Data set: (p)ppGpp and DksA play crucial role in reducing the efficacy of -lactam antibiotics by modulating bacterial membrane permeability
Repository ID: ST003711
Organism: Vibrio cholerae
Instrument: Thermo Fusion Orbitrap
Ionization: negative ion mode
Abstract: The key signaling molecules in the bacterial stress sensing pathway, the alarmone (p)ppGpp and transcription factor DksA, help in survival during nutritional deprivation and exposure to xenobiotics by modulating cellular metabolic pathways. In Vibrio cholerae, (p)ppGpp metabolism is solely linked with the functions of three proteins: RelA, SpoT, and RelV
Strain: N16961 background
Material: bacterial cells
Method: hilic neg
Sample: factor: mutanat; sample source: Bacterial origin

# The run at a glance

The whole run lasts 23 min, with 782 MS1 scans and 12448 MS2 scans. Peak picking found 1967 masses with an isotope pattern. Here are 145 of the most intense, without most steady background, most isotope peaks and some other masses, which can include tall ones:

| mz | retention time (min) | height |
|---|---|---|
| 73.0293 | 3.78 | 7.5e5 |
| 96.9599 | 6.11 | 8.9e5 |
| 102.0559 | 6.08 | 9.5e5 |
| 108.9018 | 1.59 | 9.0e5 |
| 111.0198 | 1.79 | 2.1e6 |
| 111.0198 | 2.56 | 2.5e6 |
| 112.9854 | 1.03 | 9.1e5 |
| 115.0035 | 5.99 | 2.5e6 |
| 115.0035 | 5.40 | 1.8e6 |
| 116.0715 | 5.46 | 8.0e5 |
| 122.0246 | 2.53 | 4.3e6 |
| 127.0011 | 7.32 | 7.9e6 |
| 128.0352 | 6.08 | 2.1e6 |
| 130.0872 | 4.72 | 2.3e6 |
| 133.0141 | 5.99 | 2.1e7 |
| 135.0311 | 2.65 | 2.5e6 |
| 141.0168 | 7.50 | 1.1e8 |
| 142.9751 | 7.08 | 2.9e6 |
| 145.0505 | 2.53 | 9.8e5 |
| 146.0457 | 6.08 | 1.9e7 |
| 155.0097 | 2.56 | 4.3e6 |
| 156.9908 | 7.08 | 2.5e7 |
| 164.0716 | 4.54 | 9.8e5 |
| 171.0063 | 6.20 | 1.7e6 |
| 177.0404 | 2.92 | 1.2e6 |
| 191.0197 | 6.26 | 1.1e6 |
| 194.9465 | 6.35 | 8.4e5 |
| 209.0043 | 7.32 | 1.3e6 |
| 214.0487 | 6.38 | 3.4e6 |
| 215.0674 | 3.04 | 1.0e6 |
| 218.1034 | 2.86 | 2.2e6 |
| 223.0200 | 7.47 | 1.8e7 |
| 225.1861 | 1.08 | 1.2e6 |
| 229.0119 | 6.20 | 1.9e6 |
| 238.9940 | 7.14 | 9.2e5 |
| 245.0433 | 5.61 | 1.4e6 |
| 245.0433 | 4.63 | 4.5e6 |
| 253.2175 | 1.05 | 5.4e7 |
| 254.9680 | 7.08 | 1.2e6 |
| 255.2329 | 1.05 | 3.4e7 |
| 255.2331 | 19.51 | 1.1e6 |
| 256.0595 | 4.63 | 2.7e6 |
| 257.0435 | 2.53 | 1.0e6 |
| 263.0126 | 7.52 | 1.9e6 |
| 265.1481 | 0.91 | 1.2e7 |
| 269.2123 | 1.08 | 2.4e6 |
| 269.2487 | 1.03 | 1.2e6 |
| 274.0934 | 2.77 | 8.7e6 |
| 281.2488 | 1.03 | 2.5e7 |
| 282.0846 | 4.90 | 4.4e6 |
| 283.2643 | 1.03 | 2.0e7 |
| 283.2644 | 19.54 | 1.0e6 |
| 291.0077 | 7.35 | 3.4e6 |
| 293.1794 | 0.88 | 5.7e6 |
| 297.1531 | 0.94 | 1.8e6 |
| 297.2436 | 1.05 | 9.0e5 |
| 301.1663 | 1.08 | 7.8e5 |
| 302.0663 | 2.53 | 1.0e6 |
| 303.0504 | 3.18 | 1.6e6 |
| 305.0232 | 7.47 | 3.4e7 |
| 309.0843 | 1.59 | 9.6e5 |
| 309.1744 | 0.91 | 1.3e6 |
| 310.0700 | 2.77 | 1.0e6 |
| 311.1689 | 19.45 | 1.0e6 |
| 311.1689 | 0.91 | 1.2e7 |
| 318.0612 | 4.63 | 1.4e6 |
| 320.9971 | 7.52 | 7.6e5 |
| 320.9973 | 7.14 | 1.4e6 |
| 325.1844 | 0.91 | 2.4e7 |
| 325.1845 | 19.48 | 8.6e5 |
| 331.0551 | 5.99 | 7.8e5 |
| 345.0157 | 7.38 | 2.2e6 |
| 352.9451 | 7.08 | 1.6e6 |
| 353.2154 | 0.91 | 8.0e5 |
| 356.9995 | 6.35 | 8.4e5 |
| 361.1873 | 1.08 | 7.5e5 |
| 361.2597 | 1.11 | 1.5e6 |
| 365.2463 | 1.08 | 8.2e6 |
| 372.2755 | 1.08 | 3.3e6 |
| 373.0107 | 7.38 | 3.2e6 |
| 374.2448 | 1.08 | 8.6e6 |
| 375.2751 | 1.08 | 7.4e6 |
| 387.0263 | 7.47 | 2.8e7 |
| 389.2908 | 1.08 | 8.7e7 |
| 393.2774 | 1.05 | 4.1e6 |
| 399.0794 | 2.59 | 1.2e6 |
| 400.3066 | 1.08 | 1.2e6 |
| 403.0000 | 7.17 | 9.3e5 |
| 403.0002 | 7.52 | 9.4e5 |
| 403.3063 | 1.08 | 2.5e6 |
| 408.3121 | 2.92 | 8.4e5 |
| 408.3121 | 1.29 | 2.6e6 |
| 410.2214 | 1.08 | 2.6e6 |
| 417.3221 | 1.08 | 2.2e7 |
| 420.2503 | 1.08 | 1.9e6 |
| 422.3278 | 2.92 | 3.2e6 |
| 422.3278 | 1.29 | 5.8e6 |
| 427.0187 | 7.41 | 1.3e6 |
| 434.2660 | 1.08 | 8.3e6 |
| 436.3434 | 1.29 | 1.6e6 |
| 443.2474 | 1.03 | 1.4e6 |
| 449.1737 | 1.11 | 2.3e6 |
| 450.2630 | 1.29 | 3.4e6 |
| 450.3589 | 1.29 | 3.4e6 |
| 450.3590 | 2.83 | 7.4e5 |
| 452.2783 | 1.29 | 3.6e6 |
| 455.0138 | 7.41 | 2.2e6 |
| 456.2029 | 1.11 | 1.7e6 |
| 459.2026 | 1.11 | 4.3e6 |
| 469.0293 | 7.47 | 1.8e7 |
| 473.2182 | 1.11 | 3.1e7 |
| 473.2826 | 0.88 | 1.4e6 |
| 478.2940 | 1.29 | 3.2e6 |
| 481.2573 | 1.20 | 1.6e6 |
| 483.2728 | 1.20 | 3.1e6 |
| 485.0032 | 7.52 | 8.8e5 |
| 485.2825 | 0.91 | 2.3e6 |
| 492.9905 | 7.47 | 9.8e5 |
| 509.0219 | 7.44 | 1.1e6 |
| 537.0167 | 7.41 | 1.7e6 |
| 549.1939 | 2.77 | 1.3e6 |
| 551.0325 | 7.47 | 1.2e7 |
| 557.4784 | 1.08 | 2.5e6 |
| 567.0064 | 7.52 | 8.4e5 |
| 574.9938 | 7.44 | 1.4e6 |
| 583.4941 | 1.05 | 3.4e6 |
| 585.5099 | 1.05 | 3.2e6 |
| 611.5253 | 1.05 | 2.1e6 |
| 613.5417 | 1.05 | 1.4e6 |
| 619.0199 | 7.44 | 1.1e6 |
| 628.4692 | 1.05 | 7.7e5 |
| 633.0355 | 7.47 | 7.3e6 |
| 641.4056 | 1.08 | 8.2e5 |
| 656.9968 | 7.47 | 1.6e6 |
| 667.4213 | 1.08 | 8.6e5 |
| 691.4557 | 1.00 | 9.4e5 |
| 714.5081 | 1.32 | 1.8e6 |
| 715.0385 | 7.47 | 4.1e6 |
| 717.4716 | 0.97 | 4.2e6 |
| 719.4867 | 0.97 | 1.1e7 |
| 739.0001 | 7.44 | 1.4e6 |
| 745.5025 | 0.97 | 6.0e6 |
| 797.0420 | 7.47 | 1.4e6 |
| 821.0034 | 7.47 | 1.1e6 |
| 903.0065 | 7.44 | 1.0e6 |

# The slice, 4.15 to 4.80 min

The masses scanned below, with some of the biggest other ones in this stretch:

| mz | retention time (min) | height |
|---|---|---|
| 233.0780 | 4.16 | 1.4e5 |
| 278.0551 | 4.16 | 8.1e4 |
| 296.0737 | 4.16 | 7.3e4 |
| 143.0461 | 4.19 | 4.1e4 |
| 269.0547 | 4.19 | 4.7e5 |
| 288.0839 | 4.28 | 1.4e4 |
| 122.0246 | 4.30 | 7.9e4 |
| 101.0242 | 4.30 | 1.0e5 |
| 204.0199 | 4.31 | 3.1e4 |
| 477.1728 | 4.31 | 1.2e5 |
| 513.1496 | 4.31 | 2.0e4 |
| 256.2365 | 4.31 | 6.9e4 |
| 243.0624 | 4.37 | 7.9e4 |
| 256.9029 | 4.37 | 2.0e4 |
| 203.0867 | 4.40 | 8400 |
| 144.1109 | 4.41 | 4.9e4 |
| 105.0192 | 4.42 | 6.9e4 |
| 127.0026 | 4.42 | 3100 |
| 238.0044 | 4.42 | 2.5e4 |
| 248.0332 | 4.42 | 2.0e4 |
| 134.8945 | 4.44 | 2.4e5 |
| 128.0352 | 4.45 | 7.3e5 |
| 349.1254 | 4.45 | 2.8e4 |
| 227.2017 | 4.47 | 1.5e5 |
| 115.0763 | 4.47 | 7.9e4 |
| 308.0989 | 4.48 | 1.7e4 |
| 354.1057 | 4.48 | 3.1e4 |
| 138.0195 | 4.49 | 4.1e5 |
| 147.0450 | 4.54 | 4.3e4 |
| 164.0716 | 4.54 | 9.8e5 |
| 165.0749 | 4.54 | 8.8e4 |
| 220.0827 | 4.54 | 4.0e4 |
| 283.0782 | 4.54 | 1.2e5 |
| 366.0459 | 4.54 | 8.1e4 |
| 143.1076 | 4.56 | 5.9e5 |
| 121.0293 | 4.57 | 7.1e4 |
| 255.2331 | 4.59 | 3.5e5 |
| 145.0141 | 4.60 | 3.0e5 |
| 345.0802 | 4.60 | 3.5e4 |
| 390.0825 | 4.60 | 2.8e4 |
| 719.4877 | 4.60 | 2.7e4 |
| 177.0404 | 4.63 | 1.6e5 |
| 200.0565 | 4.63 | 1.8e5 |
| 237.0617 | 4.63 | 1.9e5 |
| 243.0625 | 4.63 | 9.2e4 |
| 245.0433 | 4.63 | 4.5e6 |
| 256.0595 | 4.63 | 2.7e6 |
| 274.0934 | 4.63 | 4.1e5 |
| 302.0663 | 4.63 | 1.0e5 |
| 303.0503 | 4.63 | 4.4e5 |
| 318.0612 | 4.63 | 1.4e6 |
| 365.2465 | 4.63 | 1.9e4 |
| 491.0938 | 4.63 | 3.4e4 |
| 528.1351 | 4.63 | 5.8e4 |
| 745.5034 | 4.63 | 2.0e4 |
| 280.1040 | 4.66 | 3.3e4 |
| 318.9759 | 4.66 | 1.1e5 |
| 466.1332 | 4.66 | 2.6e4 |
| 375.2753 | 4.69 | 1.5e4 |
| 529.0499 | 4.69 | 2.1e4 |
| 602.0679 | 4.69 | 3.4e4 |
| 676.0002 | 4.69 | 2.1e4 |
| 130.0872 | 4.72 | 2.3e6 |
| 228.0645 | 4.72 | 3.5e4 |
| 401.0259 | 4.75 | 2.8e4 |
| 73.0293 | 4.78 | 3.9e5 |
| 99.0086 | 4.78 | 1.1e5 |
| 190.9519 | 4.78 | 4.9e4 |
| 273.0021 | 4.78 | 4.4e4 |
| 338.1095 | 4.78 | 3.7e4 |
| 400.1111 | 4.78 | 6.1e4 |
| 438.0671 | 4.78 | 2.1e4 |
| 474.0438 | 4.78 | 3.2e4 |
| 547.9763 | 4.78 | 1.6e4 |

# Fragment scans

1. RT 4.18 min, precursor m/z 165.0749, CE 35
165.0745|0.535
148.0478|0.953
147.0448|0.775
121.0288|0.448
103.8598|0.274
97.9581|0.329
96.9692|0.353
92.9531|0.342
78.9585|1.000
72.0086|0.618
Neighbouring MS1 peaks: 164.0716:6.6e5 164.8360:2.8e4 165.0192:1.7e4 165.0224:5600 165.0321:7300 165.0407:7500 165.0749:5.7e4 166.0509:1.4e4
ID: The ion is C9H10NO2-. The selected precursor is its M+1 isotope peak. The spectrum may be mixed.

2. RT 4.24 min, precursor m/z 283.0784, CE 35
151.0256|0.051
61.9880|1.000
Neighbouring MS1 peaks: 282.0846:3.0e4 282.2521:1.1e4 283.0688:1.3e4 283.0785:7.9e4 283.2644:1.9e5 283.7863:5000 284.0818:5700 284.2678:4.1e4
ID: Best ion formula, uncertain: C8H15N2O9-. This scan alone may not settle the call. Estimated probability 0.71. The spectrum may be mixed.

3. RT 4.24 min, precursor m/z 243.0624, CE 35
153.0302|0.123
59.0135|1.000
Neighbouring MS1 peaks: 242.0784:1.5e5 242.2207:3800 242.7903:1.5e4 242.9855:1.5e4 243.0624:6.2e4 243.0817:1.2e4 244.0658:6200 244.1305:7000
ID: [M-H]- of C9H12N2O6; best candidate, uncertain: Pseudouridine, O=c1[nH]cc(C2OC(CO)C(O)C2O)c(=O)[nH]1. Estimated probability 0.60.
Assigned peaks:
m/z 59.0135 C2H3O2-
m/z 153.0302 C6H5N2O3- (C3H6O3 lost)
Chance of each structure for C9H12N2O6 [M-H]-:
0.60 Pseudouridine, O=c1[nH]cc(C2OC(CO)C(O)C2O)c(=O)[nH]1
0.04 O=c1cc(C2OC(CO)C(O)C2O)[nH]c(=O)[nH]1
0.36 not listed

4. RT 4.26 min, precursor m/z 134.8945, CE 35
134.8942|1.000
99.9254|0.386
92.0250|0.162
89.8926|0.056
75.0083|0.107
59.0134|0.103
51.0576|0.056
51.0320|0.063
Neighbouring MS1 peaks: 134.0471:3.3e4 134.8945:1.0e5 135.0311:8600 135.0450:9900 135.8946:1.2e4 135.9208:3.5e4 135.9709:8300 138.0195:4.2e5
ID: Unassigned.

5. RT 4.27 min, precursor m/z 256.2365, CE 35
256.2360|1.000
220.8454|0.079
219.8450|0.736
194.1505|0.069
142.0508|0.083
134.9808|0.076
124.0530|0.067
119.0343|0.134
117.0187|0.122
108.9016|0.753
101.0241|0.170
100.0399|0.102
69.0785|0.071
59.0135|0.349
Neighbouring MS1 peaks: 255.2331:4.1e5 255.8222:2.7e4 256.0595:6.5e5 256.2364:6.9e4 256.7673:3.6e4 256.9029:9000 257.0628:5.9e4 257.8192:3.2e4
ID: The ion is C16H31O2-. The selected precursor is its M+1 isotope peak. The spectrum may be mixed.

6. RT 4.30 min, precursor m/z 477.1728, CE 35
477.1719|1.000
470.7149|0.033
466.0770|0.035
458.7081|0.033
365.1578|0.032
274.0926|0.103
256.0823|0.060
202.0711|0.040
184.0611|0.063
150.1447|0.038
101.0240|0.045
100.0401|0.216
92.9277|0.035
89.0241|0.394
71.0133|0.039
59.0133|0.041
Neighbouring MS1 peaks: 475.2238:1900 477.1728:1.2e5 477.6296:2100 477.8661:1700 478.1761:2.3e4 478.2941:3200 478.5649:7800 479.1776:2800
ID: [M-H]- of C19H30N2O12; best candidate, uncertain: (NAG)(anNAM)-None, CC(=O)NC1C(OC2C3COC(O3)C(NC(C)=O)C2OC(C)C(=O)O)OC(CO)C(O)C1O. Estimated probability 0.64.
Assigned peaks:
m/z 59.0133 C2H3O2-
m/z 71.0133 C3H3O2-
m/z 89.0241 C3H5O3-
m/z 100.0401 C4H6NO2-
m/z 101.0240 C4H5O3-
m/z 184.0611 C8H10NO4-
m/z 202.0711 C8H12NO5-
m/z 256.0823 C11H14NO6-
m/z 274.0926 C11H16NO7-
m/z 477.1719 C19H29N2O12- precursor
Chance of each structure for C19H30N2O12 [M-H]-:
0.64 (NAG)(anNAM)-None, CC(=O)NC1C(OC2C3COC(O3)C(NC(C)=O)C2OC(C)C(=O)O)OC(CO)C(O)C1O
0.36 not listed

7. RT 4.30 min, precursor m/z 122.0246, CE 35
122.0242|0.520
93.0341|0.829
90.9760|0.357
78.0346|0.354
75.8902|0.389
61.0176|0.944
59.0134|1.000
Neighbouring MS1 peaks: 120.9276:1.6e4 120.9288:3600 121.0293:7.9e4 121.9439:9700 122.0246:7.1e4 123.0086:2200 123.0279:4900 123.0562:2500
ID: The ion is C6H4NO2-. This scan alone may not settle the call.

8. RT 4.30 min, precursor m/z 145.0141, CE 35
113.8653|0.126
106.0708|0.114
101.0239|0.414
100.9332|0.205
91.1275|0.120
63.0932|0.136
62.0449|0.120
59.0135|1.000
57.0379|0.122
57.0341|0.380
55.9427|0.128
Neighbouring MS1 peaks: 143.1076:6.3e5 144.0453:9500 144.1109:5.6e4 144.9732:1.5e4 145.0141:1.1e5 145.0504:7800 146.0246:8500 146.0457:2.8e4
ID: The ion is C5H5O5-. This scan alone may not settle the call. Estimated probability 0.96.
Assigned peaks:
m/z 57.0341 C3H5O- (C2O4 lost)
m/z 59.0135 C2H3O2- (C3H2O3 lost)
m/z 101.0239 C4H5O3- (CO2 lost)

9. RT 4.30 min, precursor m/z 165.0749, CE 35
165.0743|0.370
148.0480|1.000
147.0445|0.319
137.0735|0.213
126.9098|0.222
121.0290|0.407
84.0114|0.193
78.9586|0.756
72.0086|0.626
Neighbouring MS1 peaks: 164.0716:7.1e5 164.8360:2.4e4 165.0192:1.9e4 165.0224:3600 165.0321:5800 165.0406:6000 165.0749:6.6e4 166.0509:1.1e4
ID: The ion is C9H10NO2-. The selected precursor is its M+1 isotope peak. The spectrum may be mixed.

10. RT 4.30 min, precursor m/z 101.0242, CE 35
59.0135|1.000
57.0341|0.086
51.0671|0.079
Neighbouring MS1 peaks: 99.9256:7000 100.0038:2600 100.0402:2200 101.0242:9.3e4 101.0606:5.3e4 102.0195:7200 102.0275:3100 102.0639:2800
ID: Best ion formula, uncertain: C4H5O3-. Estimated probability 0.89.
Assigned peaks:
m/z 57.0341 C3H5O- (CO2 lost)
m/z 59.0135 C2H3O2- (C2H2O lost)

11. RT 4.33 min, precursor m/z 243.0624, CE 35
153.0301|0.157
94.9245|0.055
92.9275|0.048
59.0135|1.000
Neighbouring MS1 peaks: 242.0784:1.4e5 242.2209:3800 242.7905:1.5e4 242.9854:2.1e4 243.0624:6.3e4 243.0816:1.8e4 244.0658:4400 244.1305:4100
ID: [M-H]- of C9H12N2O6; best candidate, uncertain: Pseudouridine, O=c1[nH]cc(C2OC(CO)C(O)C2O)c(=O)[nH]1. Estimated probability 0.60.
Assigned peaks:
m/z 59.0135 C2H3O2-
m/z 153.0301 C6H5N2O3- (C3H6O3 lost)
Chance of each structure for C9H12N2O6 [M-H]-:
0.60 Pseudouridine, O=c1[nH]cc(C2OC(CO)C(O)C2O)c(=O)[nH]1
0.04 O=c1cc(C2OC(CO)C(O)C2O)[nH]c(=O)[nH]1
0.36 not listed

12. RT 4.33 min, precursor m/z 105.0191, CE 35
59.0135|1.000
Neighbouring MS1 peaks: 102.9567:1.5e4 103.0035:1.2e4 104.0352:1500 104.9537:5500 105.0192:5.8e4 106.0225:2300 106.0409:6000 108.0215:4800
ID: Best ion formula, uncertain: C3H5O4-. Estimated probability 0.89.
Assigned peaks:
m/z 59.0135 C2H3O2- (CH2O2 lost)

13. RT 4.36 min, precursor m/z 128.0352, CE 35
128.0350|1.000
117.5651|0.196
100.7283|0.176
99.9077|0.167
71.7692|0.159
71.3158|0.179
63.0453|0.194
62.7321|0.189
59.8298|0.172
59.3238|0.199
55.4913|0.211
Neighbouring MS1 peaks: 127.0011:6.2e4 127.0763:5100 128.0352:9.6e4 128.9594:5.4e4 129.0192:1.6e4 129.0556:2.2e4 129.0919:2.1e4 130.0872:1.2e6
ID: The ion is C5H6NO3-. This scan alone may not settle the call. Much of the strong signal is not assigned to this ion.

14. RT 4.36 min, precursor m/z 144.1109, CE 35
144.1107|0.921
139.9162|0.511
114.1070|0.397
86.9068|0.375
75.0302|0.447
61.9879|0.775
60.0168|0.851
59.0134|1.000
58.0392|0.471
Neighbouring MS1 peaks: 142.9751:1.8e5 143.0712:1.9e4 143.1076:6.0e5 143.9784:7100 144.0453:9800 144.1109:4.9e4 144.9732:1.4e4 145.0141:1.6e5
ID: Best ion formula, uncertain: C8H15O2-. The selected precursor is its M+1 isotope peak.

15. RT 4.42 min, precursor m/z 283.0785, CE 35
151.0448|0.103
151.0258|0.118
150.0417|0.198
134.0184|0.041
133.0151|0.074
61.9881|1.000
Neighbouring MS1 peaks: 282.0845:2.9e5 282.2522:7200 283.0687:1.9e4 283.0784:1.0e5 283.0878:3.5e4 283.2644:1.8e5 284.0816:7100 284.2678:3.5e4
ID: Candidate ion formulas, none certain: C8H15N2O9-, score 0.51. The spectrum may be mixed.

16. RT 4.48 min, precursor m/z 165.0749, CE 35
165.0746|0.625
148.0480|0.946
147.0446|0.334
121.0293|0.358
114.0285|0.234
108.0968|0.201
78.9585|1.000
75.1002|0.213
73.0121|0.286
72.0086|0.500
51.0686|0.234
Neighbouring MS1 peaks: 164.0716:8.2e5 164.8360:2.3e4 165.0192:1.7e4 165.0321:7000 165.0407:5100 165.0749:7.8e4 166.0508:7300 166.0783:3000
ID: The ion is C9H10NO2-. The selected precursor is its M+1 isotope peak.

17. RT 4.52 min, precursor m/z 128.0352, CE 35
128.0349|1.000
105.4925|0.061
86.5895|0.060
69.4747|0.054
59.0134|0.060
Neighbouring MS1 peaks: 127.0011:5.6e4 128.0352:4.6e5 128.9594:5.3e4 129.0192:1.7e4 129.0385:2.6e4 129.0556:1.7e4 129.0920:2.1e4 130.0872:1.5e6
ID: The ion is C5H6NO3-. This scan alone may not settle the call.

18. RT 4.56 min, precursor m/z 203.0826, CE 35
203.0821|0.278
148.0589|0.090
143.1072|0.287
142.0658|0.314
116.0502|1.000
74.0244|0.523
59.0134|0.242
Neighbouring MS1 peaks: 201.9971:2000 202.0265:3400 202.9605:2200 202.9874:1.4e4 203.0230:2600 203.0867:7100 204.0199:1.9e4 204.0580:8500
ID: [M-H]- of C11H12N2O2; best candidate, uncertain: Tryptophan, NC(Cc1c[nH]c2ccccc12)C(=O)O. Estimated probability 0.56. Class: Indoles and derivatives.
Assigned peaks:
m/z 59.0134 C2H3O2-
m/z 74.0244 C2H4NO2-
m/z 116.0502 C8H6N- (C3H5NO2 lost)
m/z 142.0658 C10H8N- (CH3NO2 lost)
m/z 203.0821 C11H11N2O2- precursor
Chance of each structure for C11H12N2O2 [M-H]-:
0.56 Tryptophan, NC(Cc1c[nH]c2ccccc12)C(=O)O
0.44 not listed

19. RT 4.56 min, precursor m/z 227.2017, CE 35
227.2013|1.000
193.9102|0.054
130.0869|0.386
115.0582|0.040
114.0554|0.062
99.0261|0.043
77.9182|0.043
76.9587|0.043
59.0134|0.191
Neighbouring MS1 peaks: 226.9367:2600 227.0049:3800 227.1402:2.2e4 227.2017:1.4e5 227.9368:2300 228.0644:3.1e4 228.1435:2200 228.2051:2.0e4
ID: Ion C14H27O2-, likely [M-H]- of C14H28O2; structure open.

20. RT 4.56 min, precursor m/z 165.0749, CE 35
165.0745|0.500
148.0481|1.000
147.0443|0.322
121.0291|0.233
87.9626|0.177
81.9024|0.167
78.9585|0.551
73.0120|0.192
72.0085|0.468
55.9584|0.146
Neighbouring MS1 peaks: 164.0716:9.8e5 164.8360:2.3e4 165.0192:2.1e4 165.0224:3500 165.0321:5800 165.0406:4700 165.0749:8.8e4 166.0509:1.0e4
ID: The ion is C9H10NO2-. The selected precursor is its M+1 isotope peak.

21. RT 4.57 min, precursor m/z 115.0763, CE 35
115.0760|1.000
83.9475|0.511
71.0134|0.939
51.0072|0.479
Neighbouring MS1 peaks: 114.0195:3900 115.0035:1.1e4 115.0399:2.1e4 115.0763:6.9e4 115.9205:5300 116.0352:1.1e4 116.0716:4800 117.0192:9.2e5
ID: Ion C6H11O2-, likely [M-H]- of C6H12O2; structure open.

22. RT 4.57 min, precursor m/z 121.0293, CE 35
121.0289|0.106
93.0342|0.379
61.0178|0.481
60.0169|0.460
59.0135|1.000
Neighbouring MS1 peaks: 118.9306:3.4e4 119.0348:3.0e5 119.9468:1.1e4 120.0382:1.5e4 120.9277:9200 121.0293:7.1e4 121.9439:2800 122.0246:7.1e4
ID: Ion C7H5O2-, likely [M-H]- of C7H6O2; structure open.

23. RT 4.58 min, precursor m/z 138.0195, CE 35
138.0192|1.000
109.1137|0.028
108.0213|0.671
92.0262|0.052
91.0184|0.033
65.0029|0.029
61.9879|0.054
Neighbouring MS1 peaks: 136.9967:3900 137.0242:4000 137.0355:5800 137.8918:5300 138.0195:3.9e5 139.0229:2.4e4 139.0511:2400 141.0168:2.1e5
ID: Ion C6H4NO3-, likely [M-H]- of C6H5NO3; structure open.

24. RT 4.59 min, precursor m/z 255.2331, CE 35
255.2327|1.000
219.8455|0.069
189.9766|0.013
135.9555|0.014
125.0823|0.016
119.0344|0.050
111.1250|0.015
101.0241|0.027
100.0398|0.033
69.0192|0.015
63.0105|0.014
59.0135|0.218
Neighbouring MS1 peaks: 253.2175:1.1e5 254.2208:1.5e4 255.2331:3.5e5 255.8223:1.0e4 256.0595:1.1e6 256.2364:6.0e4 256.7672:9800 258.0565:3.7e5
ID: Ion C16H31O2-, likely [M-H]- of C16H32O2; structure open. Estimated probability 0.76.
Assigned peaks:
m/z 59.0135 C2H3O2-
m/z 255.2327 C16H31O2- precursor

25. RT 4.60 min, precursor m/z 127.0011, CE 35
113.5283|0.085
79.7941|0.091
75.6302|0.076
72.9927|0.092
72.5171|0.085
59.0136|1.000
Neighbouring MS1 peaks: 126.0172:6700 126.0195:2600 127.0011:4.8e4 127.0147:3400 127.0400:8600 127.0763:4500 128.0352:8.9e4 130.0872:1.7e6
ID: Ion C3H4NaO4-, likely [M+Na-2H]- of C3H6O4; structure open. This ion alone may not settle the call. Estimated probability 0.71.
Assigned peaks:
m/z 59.0136 C2H3O2- (CHNaO2 lost)
m/z 72.9927 C2HO3- (CH3NaO lost)

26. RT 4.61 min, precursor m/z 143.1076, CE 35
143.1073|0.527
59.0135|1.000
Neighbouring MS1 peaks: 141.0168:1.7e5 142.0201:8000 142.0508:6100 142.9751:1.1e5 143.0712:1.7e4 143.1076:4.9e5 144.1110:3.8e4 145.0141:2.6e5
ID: Ion C8H15O2-, likely [M-H]- of C8H16O2; structure open. Estimated probability 0.77.
Assigned peaks:
m/z 59.0135 C2H3O2- (C6H12 lost)
m/z 143.1073 C8H15O2- precursor
Chance of each structure for C8H16O2 [M-H]-:
0.25 Hexyl acetate, CCCCCCOC(C)=O
0.75 not listed

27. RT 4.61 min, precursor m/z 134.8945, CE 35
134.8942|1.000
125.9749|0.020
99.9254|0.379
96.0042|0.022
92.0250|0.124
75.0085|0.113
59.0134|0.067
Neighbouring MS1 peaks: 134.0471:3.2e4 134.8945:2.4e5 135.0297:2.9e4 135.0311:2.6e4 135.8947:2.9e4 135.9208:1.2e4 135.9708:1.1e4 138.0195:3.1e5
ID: Not annotated.

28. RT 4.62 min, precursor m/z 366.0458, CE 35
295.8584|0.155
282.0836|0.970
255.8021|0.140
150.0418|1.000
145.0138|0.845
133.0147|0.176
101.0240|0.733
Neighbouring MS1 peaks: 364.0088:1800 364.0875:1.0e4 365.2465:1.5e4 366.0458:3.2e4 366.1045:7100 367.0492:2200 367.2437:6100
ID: Unassigned.

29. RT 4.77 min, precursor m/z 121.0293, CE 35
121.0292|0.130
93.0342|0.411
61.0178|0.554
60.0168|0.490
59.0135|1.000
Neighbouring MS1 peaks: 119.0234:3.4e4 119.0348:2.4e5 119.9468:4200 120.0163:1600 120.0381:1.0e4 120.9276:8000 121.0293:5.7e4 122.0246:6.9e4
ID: Ion C7H5O2-, likely [M-H]- of C7H6O2; structure open.

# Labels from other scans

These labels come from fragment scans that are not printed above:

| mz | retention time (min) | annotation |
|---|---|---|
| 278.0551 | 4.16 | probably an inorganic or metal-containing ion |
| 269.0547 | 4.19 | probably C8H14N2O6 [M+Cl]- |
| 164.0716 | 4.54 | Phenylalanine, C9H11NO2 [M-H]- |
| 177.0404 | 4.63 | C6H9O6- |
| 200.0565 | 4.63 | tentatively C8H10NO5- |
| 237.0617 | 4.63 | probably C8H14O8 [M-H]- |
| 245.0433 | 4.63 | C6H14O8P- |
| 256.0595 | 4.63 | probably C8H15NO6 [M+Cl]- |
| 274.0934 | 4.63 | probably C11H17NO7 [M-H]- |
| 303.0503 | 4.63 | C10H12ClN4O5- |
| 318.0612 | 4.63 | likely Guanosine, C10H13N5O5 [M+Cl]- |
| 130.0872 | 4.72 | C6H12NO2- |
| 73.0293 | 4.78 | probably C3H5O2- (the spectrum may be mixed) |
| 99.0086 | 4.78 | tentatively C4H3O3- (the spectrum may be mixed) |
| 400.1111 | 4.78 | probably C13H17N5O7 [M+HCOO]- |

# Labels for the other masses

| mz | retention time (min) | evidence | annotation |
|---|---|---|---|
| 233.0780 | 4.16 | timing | probably [M-H]- of the molecule that gives 269.0547 (C8H14N2O6) |
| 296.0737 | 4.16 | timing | probably [M+NO3]- of the molecule that gives 269.0547 (C8H14N2O6) |
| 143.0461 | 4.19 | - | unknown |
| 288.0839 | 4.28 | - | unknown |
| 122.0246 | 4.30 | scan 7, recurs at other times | probably C6H4NO2- (perhaps background, or a peak's tail) |
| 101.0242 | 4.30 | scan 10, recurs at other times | tentatively C4H5O3- (perhaps background, or a peak's tail) |
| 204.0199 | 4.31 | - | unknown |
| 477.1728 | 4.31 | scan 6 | tentatively (NAG)(anNAM)-None, C19H30N2O12 [M-H]- |
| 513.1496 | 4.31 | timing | probably [M+Cl]- of the molecule that gives 477.1728 (tentatively (NAG)(anNAM)-None) |
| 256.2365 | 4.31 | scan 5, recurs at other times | perhaps an isotope peak of C16H31O2- (perhaps background, or a peak's tail) |
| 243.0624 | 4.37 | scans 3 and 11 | tentatively Pseudouridine, C9H12N2O6 [M-H]- |
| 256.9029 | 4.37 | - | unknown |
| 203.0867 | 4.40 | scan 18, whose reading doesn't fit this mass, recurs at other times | unknown (perhaps background, or a peak's tail) |
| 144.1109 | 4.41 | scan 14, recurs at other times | perhaps an isotope peak of C8H15O2- (perhaps background, or a peak's tail) |
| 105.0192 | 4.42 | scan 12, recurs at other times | tentatively C3H5O4- (perhaps background, or a peak's tail) |
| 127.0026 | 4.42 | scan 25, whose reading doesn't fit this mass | unknown |
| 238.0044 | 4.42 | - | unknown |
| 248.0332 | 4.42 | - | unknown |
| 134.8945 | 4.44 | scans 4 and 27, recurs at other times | unknown (perhaps background, or a peak's tail) |
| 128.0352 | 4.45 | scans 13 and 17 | probably C5H6NO3- (the spectrum may be mixed) |
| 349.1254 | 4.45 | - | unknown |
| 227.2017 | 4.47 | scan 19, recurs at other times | probably C14H28O2 [M-H]- (perhaps background, or a peak's tail) |
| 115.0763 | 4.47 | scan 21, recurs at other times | probably C6H12O2 [M-H]- (perhaps background, or a peak's tail) |
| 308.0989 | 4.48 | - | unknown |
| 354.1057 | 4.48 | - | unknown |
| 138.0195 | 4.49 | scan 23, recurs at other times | probably C6H5NO3 [M-H]- (perhaps background, or a peak's tail) |
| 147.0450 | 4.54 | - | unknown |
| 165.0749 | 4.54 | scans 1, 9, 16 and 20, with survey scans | probably an isotope peak of 164.0716 |
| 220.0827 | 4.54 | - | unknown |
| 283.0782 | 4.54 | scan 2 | tentatively C8H15N2O9- (the spectrum may be mixed) |
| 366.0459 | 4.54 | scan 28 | unknown |
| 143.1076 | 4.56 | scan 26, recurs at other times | probably C8H16O2 [M-H]- (perhaps background, or a peak's tail) |
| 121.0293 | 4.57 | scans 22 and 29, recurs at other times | probably C7H6O2 [M-H]- (perhaps background, or a peak's tail) |
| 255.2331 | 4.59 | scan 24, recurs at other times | probably C16H32O2 [M-H]- (perhaps background, or a peak's tail) |
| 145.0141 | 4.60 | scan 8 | probably C5H5O5- |
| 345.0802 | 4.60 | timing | probably [M+NO3]- of the molecule that gives 318.0612 (likely Guanosine) |
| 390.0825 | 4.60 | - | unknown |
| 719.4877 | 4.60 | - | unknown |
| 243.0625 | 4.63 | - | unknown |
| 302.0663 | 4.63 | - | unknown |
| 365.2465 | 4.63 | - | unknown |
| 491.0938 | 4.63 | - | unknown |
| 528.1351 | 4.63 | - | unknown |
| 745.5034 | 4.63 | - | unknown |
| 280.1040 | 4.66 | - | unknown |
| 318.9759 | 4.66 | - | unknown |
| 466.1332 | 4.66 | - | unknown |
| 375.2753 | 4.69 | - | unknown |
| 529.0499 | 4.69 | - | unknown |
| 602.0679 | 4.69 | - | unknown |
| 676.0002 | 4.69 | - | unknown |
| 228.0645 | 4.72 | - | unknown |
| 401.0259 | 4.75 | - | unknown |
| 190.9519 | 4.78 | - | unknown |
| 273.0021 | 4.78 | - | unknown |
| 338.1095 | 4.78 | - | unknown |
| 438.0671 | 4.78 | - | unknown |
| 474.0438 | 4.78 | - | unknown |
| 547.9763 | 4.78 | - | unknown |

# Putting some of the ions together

- At 4.19 min, 3 masses probably come from one molecule, C8H14N2O6: 269.0547 [M+Cl]-, 233.0780 [M-H]- and 296.0737 [M+NO3]-.
- At 4.31 min, 2 masses probably come from one molecule, tentatively (NAG)(anNAM)-None (C19H30N2O12): 477.1728 [M-H]- and 513.1496 [M+Cl]-.
- At 4.63 min, 2 masses probably come from one molecule, likely Guanosine (C10H13N5O5): 318.0612 [M+Cl]- and 345.0802 [M+NO3]-.